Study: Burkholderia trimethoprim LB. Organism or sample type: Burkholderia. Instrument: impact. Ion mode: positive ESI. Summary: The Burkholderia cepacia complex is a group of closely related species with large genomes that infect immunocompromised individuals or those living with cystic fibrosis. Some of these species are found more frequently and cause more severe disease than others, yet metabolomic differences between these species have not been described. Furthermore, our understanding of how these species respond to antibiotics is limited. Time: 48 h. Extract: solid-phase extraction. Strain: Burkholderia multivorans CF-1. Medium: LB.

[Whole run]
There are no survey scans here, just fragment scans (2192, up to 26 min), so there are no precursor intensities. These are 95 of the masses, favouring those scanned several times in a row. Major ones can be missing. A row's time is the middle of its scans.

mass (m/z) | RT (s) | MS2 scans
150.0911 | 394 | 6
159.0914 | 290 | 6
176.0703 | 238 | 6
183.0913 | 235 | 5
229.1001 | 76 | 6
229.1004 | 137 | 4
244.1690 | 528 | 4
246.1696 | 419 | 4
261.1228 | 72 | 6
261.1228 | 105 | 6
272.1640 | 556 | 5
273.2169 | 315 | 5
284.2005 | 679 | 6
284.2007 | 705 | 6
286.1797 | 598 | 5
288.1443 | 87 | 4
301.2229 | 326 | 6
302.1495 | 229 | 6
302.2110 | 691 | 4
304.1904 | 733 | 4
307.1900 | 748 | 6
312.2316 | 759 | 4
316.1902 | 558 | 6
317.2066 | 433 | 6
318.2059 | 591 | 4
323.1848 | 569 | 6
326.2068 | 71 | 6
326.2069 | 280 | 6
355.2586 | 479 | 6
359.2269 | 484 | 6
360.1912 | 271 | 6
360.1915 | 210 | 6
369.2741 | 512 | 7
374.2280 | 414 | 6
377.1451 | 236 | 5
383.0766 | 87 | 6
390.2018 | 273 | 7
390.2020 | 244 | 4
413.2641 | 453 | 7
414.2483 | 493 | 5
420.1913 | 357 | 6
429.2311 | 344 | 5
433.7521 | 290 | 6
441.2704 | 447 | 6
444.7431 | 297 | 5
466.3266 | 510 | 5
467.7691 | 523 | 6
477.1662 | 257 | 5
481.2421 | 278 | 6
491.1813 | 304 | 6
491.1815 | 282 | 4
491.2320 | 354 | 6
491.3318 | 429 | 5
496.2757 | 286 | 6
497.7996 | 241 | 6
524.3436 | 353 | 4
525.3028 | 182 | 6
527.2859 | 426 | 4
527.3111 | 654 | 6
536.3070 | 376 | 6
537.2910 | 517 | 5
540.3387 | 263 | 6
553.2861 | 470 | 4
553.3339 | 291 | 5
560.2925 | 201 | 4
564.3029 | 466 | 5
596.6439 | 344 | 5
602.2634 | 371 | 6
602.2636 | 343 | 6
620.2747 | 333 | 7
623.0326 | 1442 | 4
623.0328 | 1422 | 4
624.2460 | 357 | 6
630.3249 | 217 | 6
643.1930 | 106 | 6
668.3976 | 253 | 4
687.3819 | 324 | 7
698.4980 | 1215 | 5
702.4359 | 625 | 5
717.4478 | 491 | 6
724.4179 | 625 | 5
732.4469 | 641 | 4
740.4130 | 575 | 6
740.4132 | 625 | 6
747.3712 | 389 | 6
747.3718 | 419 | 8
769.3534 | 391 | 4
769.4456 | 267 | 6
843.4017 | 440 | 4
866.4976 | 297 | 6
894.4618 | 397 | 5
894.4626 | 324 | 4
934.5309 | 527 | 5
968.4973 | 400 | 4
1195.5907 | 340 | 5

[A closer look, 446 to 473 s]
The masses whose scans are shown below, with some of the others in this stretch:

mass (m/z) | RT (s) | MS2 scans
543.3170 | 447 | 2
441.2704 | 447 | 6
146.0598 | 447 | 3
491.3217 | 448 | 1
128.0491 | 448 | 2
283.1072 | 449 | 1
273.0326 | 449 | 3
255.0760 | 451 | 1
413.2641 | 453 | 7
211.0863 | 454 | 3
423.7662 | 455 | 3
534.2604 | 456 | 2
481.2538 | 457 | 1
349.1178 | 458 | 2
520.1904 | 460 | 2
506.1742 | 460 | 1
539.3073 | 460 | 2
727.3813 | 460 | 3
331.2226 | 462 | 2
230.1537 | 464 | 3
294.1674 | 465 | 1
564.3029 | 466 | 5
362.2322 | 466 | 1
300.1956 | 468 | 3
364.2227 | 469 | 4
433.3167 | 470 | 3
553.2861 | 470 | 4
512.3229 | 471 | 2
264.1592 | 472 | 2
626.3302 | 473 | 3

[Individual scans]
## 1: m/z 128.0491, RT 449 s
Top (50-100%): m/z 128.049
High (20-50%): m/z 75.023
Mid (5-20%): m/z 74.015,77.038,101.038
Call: The ion is C9H6N+. (p = 1.00).
Fragment ions: 101.038 = C8H5+ (HCN lost); 128.049 = C9H6N+ precursor

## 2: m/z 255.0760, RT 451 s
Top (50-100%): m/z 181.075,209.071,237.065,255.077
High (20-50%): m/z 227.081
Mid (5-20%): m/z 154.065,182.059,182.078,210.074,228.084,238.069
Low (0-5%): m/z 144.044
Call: Likely formula C14H10N2O3 ([M+H]+, ion C14H11N2O3+). (p = 0.97).
Chance of each structure for C14H10N2O3 [M+H]+: 9H-Pyrido(3,4-b)indole-3-carboxylic acid, 1-acetyl-, CC(=O)c1nc(C(=O)O)cc2c1[nH]c1ccccc12 (0.15); O=C(O)c1cc2c([nH]c3ccccc32)c(C=CO)n1 (in silico) (0.10); none of these (0.75)
Fragment ions: 154.065 = C11H8N+; 181.075 = C12H9N2+ (C2H2O3 lost); 182.059 = C12H8NO+ (C2H3NO2 lost); 209.071 = C13H9N2O+ (CH2O2 lost); 227.081 = C13H11N2O2+ (CO lost); 237.065 = C14H9N2O2+ (H2O lost); 255.077 = C14H11N2O3+ precursor

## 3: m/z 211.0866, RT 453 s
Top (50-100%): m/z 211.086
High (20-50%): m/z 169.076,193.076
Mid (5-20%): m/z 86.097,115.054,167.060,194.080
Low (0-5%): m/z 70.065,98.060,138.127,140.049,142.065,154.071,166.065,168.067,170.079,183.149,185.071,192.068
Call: Level 3: C13H10N2O | [M+H]+ | 1-acetyl beta carboline or isomer | c1cnc(C(C)=O)c2[nH]c3ccccc3c12. Class: Alkaloids and derivatives / Harmala alkaloids.
Fragment ions: 166.065 = C12H8N+ (CH3NO lost); 167.060 = C11H7N2+ (C2H4O lost); 169.076 = C11H9N2+ (C2H2O lost); 185.071 = C11H9N2O+ (C2H2 lost); 193.076 = C13H9N2+ (H2O lost); 211.086 = C13H11N2O+ precursor

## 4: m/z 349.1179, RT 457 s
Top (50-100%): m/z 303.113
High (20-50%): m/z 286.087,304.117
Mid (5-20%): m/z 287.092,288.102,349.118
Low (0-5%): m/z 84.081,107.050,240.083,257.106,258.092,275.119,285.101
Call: Likely formula C20H16N2O4 ([M+H]+, ion C20H17N2O4+). (p = 0.84).
Fragment ions: 286.087 = C19H12NO2+ (CH5NO2 lost); 288.102 = C19H14NO2+ (CH3NO2 lost); 303.113 = C19H15N2O2+ (CH2O2 lost); 349.118 = C20H17N2O4+ precursor

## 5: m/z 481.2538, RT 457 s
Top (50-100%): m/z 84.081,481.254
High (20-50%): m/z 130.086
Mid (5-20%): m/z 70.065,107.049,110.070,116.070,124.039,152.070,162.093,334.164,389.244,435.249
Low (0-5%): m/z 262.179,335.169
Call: Formula only (level 4): C24H36N2O8, [M+H]+.
Fragment ions: 70.065 = C4H8N+; 84.081 = C5H10N+; 107.049 = C7H7O+; 116.070 = C5H10NO2+; 124.039 = C6H6NO2+; 130.086 = C6H12NO2+; 152.070 = C8H10NO2+; 262.179 = C16H24NO2+; 334.164 = C18H24NO5+; 335.169 = C15H27O8+; 389.244 = C22H33N2O4+ (C2H4O4 lost); 435.249 = C23H35N2O6+ (CH2O2 lost); 481.254 = C24H37N2O8+ precursor

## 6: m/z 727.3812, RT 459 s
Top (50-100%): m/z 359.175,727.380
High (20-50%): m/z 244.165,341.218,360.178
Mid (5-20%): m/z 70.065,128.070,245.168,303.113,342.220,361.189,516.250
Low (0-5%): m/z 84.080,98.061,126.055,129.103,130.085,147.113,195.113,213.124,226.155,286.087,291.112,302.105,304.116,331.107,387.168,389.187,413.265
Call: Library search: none. Formula: undetermined. By mass alone: 128.070 C6H10NO2+, 70.065 C4H8N+.

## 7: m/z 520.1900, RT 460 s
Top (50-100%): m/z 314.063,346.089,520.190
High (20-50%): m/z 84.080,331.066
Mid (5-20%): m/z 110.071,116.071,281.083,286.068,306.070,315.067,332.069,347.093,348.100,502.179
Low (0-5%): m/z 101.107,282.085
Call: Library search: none. Formula: undetermined. By mass alone: 110.071 C5H8N3+, 101.107 C5H13N2+, 84.080 C5H10N+. Often a marker: 84.080 (lysine or pipecolate immonium); isomers are possible.

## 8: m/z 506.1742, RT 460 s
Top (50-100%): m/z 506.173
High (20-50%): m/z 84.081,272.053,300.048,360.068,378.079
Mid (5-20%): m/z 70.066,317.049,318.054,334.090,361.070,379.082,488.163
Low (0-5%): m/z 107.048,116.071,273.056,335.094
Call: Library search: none. Formula: undetermined. By mass alone: 116.071 C5H10NO2+, 84.081 C5H10N+, 70.066 C4H8N+. Often a marker: 84.081 (lysine or pipecolate immonium), 70.066 (proline immonium); isomers are possible.

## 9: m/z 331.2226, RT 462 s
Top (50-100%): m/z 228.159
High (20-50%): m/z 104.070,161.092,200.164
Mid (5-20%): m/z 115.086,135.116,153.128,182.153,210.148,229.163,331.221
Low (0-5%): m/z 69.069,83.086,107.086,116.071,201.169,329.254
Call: Best ion formula, uncertain: C16H31N2O5+. (p = 0.69).
Chance of each structure for C16H30N2O5 [M+H]+: CCCCCCCC(O)CC(=O)NCC(=O)NC(CC)C(=O)O (in silico) (0.12); none of these (0.88)
Fragment ions: 104.070 = C4H10NO2+; 115.086 = C5H11N2O+; 135.116 = C10H15+; 153.128 = C10H17O+; 161.092 = C6H13N2O3+; 182.153 = C11H20NO+; 200.164 = C11H22NO2+; 210.148 = C12H20NO2+; 228.159 = C12H22NO3+; 331.221 = C16H31N2O5+ precursor

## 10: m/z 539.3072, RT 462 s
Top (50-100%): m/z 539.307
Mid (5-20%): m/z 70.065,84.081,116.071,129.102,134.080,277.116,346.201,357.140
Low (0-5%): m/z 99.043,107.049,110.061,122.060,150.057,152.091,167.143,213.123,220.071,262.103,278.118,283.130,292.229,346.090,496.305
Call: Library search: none. Formula: undetermined. By mass alone: 167.143 C11H19O+, 152.091 C5H14NO4+, 129.102 C6H13N2O+, 122.060 C7H8NO+, 116.071 C5H10NO2+, 107.049 C7H7O+, 84.081 C5H10N+, 70.065 C4H8N+. Often a marker: 84.081 (lysine or pipecolate immonium), 70.065 (proline immonium); isomers are possible.

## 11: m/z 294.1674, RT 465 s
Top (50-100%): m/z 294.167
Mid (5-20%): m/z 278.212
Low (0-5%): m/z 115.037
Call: The ion is C14H25NNaO4+. This ion alone may not settle the call.

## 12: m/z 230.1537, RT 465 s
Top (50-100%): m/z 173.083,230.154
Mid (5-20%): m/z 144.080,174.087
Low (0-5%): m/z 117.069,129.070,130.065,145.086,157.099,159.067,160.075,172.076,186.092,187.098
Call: [M+H]+ of C15H19NO; best candidate, uncertain: 3-Methyl-2-pentyl-1H-quinolin-4-one, CCCCCc1[nH]c2ccccc2c(=O)c1C. (p = 0.61). Class: Quinolines and derivatives.
Chance of each structure for C15H19NO [M+H]+: 3-Methyl-2-pentyl-1H-quinolin-4-one, CCCCCc1[nH]c2ccccc2c(=O)c1C (0.61); 1-Methyl-2-pentyl-4(1H)-quinolinone, CCCCCc1cc(=O)c2ccccc2n1C (0.04); 2-methyl-3-pentyl-1H-quinolin-4-one, CCCCCc1c(C)[nH]c2ccccc2c1=O (0.04); none of these (0.31)
Fragment ions: 144.080 = C10H10N+ (C5H10O lost); 173.083 = C11H11NO+•; 186.092 = C12H12NO+ (C3H8 lost); 230.154 = C15H20NO+ precursor

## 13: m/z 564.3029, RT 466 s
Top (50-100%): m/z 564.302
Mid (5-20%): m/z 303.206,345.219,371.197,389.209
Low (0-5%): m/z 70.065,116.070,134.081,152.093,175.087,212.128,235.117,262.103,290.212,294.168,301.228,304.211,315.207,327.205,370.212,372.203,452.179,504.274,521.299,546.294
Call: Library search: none. Formula: undetermined. By mass alone: 152.093 C6H10N5+, 134.081 C5H12NO3+, 116.070 C5H10NO2+, 70.065 C4H8N+.

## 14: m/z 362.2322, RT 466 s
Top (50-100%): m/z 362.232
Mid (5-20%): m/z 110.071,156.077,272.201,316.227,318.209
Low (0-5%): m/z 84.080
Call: Best ion formula, uncertain: C21H32NO4+. (p = 0.82).
Fragment ions: 84.080 = C5H10N+; 272.201 = C18H26NO+ (C3H6O3 lost); 316.227 = C20H30NO2+ (CH2O2 lost); 362.232 = C21H32NO4+ precursor

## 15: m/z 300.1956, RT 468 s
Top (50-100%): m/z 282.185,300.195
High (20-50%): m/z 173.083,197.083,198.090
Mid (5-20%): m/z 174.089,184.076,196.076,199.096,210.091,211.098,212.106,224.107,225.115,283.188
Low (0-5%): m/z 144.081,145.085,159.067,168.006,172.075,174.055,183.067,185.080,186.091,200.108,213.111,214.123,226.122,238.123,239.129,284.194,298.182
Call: Likely formula C19H25NO2 ([M+H]+, ion C19H26NO2+). (p = 0.95). Class: Quinolines and derivatives.
Fragment ions: 144.081 = C10H10N+; 173.083 = C11H11NO+•; 184.076 = C12H10NO+; 197.083 = C13H11NO+•; 198.090 = C13H12NO+; 211.098 = C14H13NO+•; 212.106 = C14H14NO+ (C5H12O lost); 238.123 = C16H16NO+; 282.185 = C19H24NO+ (H2O lost); 300.195 = C19H26NO2+ precursor

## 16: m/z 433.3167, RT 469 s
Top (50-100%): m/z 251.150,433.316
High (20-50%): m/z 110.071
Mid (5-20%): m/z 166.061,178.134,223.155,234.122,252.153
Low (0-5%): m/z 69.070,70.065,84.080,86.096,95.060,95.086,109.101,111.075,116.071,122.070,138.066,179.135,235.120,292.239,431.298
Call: Best ion formula, uncertain: C24H41N4O3+. (p = 0.79).
Fragment ions: 70.065 = C4H8N+; 84.080 = C5H10N+; 86.096 = C5H12N+; 95.086 = C7H11+; 109.101 = C8H13+; 110.071 = C5H8N3+; 138.066 = C6H8N3O+; 166.061 = C7H8N3O2+; 178.134 = C10H16N3+; 223.155 = C11H19N4O+; 251.150 = C12H19N4O2+; 292.239 = C17H30N3O+; 433.316 = C24H41N4O3+ precursor

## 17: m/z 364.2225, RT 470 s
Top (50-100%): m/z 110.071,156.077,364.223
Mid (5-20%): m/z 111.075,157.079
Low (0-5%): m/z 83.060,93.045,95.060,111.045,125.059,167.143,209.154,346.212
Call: Ion C19H30N3O4+; neutral C19H29N3O4, RDBE 7; structure open.
Fragment ions: 93.045 = C5H5N2+; 110.071 = C5H8N3+; 156.077 = C6H10N3O2+; 364.223 = C19H30N3O4+ precursor

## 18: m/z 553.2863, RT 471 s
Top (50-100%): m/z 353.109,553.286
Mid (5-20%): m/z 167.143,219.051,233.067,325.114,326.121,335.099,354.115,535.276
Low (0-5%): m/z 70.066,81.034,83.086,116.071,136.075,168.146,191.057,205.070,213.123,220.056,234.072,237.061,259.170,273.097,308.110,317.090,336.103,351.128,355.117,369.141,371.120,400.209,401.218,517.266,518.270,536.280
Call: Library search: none. Candidate ion formulas, none certain: C26H41N4O9+ 0.43. Mass differences fit H2O to 535.276. By mass alone: 167.143 C11H19O+.

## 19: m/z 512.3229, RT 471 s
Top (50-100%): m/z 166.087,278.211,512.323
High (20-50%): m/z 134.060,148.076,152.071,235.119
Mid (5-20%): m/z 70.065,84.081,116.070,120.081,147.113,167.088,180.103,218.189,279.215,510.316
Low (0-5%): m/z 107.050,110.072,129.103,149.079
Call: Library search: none. Formula: undetermined. By mass alone: 152.071 C8H10NO2+, 120.081 C8H10N+, 116.070 C5H10NO2+, 84.081 C5H10N+, 70.065 C4H8N+.

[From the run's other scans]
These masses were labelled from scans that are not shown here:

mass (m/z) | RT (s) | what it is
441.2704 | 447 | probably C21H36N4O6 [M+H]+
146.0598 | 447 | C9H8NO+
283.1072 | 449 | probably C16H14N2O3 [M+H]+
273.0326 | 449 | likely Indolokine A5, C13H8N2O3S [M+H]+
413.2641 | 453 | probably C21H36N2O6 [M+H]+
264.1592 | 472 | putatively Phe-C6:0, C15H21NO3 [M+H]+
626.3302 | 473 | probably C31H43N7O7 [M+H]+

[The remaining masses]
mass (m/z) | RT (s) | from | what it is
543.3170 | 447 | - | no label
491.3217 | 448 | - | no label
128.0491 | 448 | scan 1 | C9H6N+
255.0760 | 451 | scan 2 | probably C14H10N2O3 [M+H]+
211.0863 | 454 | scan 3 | tentatively 1-acetyl beta carboline or an isomer, C13H10N2O [M+H]+
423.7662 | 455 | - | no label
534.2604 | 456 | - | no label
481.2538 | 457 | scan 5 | probably C24H36N2O8 [M+H]+
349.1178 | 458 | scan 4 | probably C20H16N2O4 [M+H]+
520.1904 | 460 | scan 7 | no label
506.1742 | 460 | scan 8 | no label
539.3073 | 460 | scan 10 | no label
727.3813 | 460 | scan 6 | no label
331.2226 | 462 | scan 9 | tentatively C16H31N2O5+
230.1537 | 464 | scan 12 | tentatively 3-Methyl-2-pentyl-1H-quinolin-4-one, C15H19NO [M+H]+
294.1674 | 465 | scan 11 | probably C14H25NNaO4+
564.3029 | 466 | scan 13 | no label
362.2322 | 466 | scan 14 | tentatively C21H32NO4+
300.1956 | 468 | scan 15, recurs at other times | probably C19H25NO2 [M+H]+ (perhaps background, or a peak's tail)
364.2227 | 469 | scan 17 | C19H30N3O4+
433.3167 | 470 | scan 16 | tentatively C24H41N4O3+
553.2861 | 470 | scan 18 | no label
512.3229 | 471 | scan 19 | no label